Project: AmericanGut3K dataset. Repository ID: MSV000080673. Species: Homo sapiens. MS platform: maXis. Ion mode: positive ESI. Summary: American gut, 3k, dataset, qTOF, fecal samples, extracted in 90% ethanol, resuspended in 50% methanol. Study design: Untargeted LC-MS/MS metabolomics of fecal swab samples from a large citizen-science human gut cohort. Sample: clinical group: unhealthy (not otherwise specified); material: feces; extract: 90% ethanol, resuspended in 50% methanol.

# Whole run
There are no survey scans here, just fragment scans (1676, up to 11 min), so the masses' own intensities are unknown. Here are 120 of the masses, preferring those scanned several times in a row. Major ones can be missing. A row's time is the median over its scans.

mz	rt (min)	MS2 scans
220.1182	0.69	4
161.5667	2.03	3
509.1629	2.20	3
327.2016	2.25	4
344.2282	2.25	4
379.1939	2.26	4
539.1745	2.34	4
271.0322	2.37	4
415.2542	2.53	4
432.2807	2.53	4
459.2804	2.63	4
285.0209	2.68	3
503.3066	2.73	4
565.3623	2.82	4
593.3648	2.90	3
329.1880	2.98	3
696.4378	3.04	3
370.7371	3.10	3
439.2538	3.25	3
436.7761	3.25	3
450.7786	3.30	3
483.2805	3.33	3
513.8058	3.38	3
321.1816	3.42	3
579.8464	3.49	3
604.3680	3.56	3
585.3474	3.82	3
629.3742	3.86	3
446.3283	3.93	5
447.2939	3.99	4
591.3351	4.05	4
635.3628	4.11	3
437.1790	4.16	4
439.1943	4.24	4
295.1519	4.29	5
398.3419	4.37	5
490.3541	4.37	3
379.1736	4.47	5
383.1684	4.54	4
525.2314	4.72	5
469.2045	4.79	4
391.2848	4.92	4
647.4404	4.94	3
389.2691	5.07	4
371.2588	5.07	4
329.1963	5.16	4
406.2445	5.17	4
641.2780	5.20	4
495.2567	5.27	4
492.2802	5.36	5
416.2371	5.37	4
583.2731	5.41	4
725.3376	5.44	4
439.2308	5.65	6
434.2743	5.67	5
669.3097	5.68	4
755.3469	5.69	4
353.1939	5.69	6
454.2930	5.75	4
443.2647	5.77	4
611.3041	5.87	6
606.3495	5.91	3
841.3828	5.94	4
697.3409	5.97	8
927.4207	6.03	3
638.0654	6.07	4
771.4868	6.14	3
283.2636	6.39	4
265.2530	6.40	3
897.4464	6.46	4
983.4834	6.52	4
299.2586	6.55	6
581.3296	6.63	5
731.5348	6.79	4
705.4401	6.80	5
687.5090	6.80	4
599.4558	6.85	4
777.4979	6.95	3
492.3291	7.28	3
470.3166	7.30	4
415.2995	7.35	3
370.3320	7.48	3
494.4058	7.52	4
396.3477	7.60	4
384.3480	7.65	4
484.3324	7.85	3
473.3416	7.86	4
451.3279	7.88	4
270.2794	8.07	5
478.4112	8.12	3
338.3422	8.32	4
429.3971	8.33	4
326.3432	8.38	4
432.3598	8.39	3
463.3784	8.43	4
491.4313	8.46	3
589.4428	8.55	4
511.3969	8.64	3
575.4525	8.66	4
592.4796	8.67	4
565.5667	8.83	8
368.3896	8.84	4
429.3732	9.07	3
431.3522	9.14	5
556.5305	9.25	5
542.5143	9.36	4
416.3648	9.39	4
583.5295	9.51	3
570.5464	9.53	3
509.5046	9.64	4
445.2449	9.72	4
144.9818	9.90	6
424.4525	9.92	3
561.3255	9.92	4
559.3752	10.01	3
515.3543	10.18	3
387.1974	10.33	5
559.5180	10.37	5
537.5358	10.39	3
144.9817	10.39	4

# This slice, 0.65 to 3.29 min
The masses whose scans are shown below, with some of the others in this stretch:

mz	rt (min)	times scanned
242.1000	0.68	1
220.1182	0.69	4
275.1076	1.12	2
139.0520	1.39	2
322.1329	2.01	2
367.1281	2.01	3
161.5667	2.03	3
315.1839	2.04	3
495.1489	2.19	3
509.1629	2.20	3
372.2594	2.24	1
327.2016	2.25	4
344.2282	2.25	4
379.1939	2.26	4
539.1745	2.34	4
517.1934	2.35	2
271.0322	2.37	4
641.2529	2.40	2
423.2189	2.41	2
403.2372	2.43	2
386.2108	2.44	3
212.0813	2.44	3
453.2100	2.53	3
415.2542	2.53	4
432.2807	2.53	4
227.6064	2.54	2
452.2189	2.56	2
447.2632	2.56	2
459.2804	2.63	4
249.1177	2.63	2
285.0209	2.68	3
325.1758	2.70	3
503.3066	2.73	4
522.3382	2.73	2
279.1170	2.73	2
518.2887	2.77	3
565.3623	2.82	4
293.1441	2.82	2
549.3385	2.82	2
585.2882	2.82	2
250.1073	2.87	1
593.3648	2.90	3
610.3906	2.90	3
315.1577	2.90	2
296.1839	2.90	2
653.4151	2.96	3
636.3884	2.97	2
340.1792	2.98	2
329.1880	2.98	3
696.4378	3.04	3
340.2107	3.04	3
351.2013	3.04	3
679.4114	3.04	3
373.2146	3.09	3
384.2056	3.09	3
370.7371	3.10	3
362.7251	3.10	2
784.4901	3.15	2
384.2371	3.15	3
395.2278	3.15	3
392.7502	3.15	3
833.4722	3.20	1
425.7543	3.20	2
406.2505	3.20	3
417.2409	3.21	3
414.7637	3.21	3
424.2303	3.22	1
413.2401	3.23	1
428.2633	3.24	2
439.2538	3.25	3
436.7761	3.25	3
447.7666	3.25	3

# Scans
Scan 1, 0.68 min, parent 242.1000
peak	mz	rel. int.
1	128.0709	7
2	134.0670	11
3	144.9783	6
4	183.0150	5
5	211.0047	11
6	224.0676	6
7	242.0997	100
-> Ion formula C9H17NNaO5+; adduct and structure open. This scan alone may not settle the call.

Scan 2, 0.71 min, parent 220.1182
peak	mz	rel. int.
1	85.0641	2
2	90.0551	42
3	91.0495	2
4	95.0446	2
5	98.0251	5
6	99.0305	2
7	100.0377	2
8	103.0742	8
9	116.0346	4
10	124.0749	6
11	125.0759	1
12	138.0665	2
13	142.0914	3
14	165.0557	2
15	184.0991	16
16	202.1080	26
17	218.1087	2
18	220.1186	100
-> [M+H]+ of pantothenic acid (C9H17NO5); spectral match. CC(C)(CO)C(O)C(=O)NCCC(=O)O Stereochemistry is not determined. (Organic oxygen compounds > Organooxygen compounds).
Peak assignments:
85.0641 C5H9O+
90.0551 C3H8NO2+
116.0346 C4H6NO3+ (piece *C(=O)NCCC(=O)O)
124.0749 C7H10NO+
202.1080 C9H16NO4+
220.1186 precursor

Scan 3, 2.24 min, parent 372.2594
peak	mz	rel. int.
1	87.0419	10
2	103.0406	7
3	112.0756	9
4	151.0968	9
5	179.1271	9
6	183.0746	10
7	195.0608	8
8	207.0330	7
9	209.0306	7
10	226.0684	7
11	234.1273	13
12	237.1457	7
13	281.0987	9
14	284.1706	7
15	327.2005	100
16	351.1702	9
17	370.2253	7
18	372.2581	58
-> Mass differences fit C2H7N to 327.2005. Low-mass fragments fit 151.0968 C6H15O4+, 112.0756 C6H10NO+.

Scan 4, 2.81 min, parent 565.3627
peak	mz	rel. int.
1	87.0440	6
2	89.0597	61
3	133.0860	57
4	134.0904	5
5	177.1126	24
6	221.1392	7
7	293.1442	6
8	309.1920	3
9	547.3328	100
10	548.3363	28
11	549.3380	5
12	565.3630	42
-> Low-mass fragments fit 89.0597 C4H9O2+, 87.0440 C4H7O2+.

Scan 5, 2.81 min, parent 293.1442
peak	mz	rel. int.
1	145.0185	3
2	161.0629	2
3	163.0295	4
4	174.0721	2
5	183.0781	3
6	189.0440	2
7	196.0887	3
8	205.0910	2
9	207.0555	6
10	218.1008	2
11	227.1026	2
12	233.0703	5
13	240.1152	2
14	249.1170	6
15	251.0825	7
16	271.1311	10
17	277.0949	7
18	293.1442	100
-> Reads as calcium adduct ion (CaC15H25O3+). Estimated probability 0.55.

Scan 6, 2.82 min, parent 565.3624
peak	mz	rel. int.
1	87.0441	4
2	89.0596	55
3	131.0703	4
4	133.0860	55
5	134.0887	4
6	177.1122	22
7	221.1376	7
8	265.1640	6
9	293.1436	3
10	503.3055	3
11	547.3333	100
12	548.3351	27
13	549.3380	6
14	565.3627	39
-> Low-mass fragments fit 89.0596 C4H9O2+.

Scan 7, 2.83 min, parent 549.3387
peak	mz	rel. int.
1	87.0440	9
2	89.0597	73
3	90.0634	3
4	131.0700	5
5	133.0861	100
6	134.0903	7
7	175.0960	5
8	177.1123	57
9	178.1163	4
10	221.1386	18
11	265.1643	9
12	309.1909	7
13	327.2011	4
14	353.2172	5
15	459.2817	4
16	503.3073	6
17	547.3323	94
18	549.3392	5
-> Low-mass fragments fit 131.0700 C6H11O3+, 89.0597 C4H9O2+, 87.0440 C4H7O2+.

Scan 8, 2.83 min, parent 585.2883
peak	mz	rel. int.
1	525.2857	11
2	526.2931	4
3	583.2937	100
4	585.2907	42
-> Ion formula probably C24H50KO13+. This scan alone may not settle the call. Some main peaks are unassigned, so the spectrum may be mixed.

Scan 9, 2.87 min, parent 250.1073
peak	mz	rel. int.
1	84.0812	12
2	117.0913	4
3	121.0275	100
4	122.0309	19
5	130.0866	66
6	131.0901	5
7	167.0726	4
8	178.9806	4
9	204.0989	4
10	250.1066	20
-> Ion formula probably C13H16NO4+. This ion alone may not settle the call. Estimated probability 0.73.
Peak assignments:
84.0812 C5H10N+
121.0275 C7H5O2+
130.0866 C6H12NO2+
250.1066 precursor

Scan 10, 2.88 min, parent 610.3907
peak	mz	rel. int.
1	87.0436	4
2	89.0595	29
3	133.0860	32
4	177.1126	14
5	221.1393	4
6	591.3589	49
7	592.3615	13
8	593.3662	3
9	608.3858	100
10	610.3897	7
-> Low-mass fragments fit 89.0595 C4H9O2+.

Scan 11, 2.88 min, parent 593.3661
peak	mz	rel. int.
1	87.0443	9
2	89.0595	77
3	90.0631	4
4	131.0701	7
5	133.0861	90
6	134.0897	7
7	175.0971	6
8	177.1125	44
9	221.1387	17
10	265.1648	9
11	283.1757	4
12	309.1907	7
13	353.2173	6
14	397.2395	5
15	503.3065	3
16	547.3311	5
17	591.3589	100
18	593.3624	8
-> Low-mass fragments fit 131.0701 C6H11O3+, 89.0595 C4H9O2+, 87.0443 C4H7O2+.

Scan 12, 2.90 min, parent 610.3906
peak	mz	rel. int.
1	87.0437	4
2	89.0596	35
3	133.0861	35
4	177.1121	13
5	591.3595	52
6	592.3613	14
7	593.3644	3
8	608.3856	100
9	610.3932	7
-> Low-mass fragments fit 89.0596 C4H9O2+.

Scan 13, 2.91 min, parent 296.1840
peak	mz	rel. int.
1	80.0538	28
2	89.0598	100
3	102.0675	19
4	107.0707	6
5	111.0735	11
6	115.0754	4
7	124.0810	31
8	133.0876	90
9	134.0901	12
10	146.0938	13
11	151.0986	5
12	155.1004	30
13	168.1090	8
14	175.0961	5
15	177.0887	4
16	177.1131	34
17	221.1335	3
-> Low-mass fragments fit 107.0707 C4H11O3+, 89.0598 C4H9O2+.

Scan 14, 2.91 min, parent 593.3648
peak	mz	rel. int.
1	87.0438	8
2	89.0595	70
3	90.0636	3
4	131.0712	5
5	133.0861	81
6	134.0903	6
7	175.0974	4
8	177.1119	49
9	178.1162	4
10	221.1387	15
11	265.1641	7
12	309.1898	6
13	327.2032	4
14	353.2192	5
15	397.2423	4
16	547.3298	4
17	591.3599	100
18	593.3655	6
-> Low-mass fragments fit 89.0595 C4H9O2+, 87.0438 C4H7O2+.

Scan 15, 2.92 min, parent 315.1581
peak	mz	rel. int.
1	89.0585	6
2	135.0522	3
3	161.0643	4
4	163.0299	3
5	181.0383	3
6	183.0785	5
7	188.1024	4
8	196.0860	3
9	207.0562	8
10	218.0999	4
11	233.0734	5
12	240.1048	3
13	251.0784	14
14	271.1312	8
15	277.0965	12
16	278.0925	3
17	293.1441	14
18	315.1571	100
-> Not annotated.

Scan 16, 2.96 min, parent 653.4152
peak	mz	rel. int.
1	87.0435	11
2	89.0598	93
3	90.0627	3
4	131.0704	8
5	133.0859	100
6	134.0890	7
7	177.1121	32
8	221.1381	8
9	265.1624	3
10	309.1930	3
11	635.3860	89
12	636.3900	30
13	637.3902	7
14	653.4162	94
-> Low-mass fragments fit 131.0704 C6H11O3+, 89.0598 C4H9O2+, 87.0435 C4H7O2+.

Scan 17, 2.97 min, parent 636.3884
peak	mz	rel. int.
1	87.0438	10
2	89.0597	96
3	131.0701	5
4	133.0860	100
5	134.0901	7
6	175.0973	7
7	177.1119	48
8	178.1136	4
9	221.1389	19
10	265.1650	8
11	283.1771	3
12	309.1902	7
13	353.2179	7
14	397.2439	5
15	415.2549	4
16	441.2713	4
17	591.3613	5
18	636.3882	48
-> Low-mass fragments fit 131.0701 C6H11O3+, 89.0597 C4H9O2+, 87.0438 C4H7O2+.

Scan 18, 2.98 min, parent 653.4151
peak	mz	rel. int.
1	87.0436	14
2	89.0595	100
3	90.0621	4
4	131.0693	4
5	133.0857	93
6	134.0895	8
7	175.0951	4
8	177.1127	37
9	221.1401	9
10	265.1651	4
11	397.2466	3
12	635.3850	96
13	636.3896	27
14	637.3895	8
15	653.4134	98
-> Low-mass fragments fit 89.0595 C4H9O2+, 87.0436 C4H7O2+.

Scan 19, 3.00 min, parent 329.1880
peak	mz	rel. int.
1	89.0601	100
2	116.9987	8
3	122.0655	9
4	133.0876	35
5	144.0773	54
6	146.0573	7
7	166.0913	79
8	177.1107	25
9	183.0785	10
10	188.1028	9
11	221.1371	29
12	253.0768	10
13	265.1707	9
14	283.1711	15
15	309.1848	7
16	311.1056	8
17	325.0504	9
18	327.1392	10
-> Low-mass fragments fit 89.0601 C4H9O2+.

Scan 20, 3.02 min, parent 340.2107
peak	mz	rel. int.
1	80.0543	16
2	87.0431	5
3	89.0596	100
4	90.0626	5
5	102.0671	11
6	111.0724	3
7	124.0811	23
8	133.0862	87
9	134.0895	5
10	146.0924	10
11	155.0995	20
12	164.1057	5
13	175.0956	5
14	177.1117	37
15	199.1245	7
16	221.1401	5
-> Low-mass fragments fit 146.0924 C5H12N3O2+, 89.0596 C4H9O2+.

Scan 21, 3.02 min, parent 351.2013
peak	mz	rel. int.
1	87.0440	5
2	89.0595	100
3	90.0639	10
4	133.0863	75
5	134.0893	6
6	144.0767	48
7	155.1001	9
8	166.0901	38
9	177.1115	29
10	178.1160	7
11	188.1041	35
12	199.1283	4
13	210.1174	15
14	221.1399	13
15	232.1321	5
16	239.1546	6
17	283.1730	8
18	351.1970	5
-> Likely formula C16H30O8 ([M+H]+, ion C16H31O8+). This scan alone may not settle the call. Estimated probability 0.72.
Peak assignments:
87.0440 C4H7O2+
89.0595 C4H9O2+
177.1115 C8H17O4+

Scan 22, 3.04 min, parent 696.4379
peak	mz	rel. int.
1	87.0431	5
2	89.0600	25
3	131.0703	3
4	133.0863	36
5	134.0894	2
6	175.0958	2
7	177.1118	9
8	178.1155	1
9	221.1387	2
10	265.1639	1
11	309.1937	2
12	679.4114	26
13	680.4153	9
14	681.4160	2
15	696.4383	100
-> [M+NH4]+ of C30H62O16, probably HO-PEG15-OH, OCCOCCOCCOCCOCCOCCOCCOCCOCCOCCOCCOCCOCCOCCOCCO. Estimated probability 0.76. Likely class: Organooxygen compounds.
Peak assignments:
87.0431 C4H7O2+
89.0600 C4H9O2+ (piece *CCOCCO)
131.0703 C6H11O3+
175.0958 C8H15O4+
177.1118 C8H17O4+ (piece *CCOCCOCCOCCO)
221.1387 C10H21O5+ (piece *CCOCCOCCOCCOCCO)
679.4114 C30H63O16+
696.4383 precursor
Structure candidates for C30H62O16 [M+NH4]+, most likely first:
HO-PEG15-OH, OCCOCCOCCOCCOCCOCCOCCOCCOCCOCCOCCOCCOCCOCCOCCO (76%)
other (24%)

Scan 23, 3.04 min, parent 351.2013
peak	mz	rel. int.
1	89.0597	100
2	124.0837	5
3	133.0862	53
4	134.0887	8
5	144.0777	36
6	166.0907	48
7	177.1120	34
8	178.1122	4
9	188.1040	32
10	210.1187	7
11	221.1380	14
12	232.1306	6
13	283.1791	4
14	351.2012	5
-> Likely formula C16H30O8 ([M+H]+, ion C16H31O8+). This scan alone may not settle the call. Estimated probability 0.71.
Peak assignments:
89.0597 C4H9O2+
177.1120 C8H17O4+
221.1380 C10H21O5+
351.2012 precursor

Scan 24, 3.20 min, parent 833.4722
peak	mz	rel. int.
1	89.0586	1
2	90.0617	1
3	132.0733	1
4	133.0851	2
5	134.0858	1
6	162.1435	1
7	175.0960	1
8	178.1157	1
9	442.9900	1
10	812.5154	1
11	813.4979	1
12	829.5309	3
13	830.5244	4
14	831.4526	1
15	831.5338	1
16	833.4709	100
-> Ion formula probably C36H74NaO19+. This ion alone may not settle the call.

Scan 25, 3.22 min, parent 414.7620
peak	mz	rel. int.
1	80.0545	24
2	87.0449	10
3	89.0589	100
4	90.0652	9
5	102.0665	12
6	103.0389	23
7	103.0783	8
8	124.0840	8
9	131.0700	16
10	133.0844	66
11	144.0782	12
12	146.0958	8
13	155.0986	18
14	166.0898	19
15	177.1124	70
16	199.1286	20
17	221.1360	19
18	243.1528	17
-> Low-mass fragments fit 131.0700 C6H11O3+, 103.0389 C4H7O3+, 102.0665 C3H8N3O+.

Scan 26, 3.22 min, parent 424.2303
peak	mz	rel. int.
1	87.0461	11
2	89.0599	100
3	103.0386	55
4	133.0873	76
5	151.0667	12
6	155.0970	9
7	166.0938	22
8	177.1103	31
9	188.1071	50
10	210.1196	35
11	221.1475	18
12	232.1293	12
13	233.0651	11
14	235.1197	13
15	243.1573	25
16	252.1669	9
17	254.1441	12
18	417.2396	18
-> Reads as magnesium adduct ion (MgC16H37N4O5Cl+). Estimated probability 0.66.

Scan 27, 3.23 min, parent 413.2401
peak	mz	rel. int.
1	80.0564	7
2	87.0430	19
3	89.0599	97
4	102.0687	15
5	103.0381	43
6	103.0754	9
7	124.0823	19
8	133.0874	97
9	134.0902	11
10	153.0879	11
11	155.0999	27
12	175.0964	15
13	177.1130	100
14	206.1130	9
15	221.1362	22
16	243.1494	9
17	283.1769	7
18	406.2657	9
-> Reads as magnesium adduct ion (MgC15H39N3O6S+). Estimated probability 0.61.

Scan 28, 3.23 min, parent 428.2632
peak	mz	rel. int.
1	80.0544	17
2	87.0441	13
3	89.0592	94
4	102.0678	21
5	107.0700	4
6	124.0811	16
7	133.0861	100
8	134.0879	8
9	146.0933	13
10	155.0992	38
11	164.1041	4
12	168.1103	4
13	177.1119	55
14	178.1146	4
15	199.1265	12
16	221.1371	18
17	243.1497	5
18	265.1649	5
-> Ion formula probably C22H38NO7+. The call may need more than this one scan. Estimated probability 0.58.
Peak assignments:
87.0441 C4H7O2+
89.0592 C4H9O2+
107.0700 C4H11O3+
177.1119 C8H17O4+
265.1649 C12H25O6+

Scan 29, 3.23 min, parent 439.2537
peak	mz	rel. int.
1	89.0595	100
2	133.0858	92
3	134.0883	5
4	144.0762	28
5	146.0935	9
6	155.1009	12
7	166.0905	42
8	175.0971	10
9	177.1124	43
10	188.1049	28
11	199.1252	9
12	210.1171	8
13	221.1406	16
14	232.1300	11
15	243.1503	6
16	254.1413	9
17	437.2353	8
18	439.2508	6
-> Ion formula probably C20H39O10+. This ion alone may not settle the call. Estimated probability 0.72.
Peak assignments:
89.0595 C4H9O2+
175.0971 C8H15O4+
177.1124 C8H17O4+
439.2508 precursor

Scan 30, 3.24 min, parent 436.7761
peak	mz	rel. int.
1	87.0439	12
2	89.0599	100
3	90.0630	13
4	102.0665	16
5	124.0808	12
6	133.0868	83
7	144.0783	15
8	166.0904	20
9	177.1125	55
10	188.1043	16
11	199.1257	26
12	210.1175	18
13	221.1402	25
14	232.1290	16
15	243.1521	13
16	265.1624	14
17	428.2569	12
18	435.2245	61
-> Low-mass fragments fit 102.0665 C3H8N3O+, 89.0599 C4H9O2+, 87.0439 C4H7O2+.

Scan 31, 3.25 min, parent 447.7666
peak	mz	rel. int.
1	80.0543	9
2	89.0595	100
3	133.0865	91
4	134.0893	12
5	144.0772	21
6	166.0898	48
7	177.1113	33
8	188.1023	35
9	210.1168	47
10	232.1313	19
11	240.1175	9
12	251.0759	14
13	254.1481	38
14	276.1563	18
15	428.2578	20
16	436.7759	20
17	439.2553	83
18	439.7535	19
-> Low-mass fragments fit 89.0595 C4H9O2+.

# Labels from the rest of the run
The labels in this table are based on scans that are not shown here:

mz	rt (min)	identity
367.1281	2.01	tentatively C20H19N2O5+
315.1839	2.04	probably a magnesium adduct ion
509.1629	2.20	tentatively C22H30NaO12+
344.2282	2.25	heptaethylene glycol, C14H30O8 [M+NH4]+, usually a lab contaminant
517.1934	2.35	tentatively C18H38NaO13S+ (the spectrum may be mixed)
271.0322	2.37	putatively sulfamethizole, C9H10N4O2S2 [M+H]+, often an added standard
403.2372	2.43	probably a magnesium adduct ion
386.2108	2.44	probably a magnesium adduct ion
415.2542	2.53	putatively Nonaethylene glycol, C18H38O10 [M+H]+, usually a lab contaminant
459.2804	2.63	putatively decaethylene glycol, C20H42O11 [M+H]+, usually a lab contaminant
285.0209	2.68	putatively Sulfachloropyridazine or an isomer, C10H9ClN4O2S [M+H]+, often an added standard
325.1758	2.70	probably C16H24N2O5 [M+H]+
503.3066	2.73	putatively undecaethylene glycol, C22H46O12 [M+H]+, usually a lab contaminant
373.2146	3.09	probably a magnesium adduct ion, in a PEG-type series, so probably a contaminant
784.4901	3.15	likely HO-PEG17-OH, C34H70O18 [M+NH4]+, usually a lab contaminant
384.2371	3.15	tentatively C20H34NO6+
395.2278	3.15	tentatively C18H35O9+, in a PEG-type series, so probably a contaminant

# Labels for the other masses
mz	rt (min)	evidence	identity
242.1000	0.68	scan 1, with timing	probably [M+Na]+ of the molecule that gives 220.1182 (putatively pantothenic acid)
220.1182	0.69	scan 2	putatively pantothenic acid, C9H17NO5 [M+H]+
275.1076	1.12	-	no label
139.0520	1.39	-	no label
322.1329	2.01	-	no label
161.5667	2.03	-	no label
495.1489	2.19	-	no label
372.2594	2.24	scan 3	no label
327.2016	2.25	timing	probably [M+H]+ of the molecule that gives 344.2282 (heptaethylene glycol), usually a lab contaminant
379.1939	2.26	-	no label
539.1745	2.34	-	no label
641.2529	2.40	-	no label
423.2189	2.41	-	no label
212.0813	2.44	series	likely an ethoxylated polymer, in a series 44.026 Da apart in neutral mass
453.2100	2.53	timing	probably [M+K]+ of the molecule that gives 415.2542 (putatively Nonaethylene glycol), usually a lab contaminant
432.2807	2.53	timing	probably [M+NH4]+ of the molecule that gives 415.2542 (putatively Nonaethylene glycol), usually a lab contaminant
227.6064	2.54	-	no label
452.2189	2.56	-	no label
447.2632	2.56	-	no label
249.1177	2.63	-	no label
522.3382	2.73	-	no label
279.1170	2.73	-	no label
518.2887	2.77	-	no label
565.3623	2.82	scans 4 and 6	no label
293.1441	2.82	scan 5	probably a calcium adduct ion
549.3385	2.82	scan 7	no label
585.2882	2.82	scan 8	tentatively C24H50KO13+ (the spectrum may be mixed)
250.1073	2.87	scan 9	tentatively C13H16NO4+
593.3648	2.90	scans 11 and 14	no label
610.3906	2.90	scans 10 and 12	no label
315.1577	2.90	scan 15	no label
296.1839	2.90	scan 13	no label
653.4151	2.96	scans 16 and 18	no label
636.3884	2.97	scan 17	no label
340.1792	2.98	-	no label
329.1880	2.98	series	likely an ethoxylated polymer, in a series 44.026 Da apart in neutral mass
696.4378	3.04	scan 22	likely HO-PEG15-OH, C30H62O16 [M+NH4]+, usually a lab contaminant
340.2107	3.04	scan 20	no label
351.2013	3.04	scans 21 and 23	probably C16H30O8 [M+H]+, in a PEG-type series, so probably a contaminant
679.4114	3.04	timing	probably [M+H]+ of the molecule that gives 696.4378 (likely HO-PEG15-OH), usually a lab contaminant
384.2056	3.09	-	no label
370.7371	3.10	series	likely an ethoxylated polymer, in a series 44.026 Da apart in neutral mass
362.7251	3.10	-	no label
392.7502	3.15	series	likely an ethoxylated polymer, in a series 44.026 Da apart in neutral mass
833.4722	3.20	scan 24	tentatively C36H74NaO19+
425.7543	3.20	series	likely an ethoxylated polymer, in a series 44.026 Da apart in neutral mass
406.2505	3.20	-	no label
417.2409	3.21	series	likely an ethoxylated polymer, in a series 44.026 Da apart in neutral mass
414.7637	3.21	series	likely an ethoxylated polymer, in a series 44.026 Da apart in neutral mass
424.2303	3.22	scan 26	probably a magnesium adduct ion
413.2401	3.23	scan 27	probably a magnesium adduct ion
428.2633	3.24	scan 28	tentatively C22H38NO7+
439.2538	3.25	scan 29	tentatively C20H39O10+, in a PEG-type series, so probably a contaminant
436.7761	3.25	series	likely an ethoxylated polymer, in a series 44.026 Da apart in neutral mass
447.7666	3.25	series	likely an ethoxylated polymer, in a series 44.026 Da apart in neutral mass

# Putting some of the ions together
- At 0.69 min, 2 masses probably come from one molecule, putatively pantothenic acid (C9H17NO5): 220.1182 [M+H]+ and 242.1000 [M+Na]+.
- At 2.25 min, 2 masses probably come from one molecule, heptaethylene glycol (C14H30O8), usually a lab contaminant: 344.2282 [M+NH4]+ and 327.2016 [M+H]+.
- At 2.53 min, 3 masses probably come from one molecule, putatively Nonaethylene glycol (C18H38O10), usually a lab contaminant: 415.2542 [M+H]+, 432.2807 [M+NH4]+ and 453.2100 [M+K]+.
- At 3.04 min, 2 masses probably come from one molecule, likely HO-PEG15-OH (C30H62O16), usually a lab contaminant: 696.4378 [M+NH4]+ and 679.4114 [M+H]+.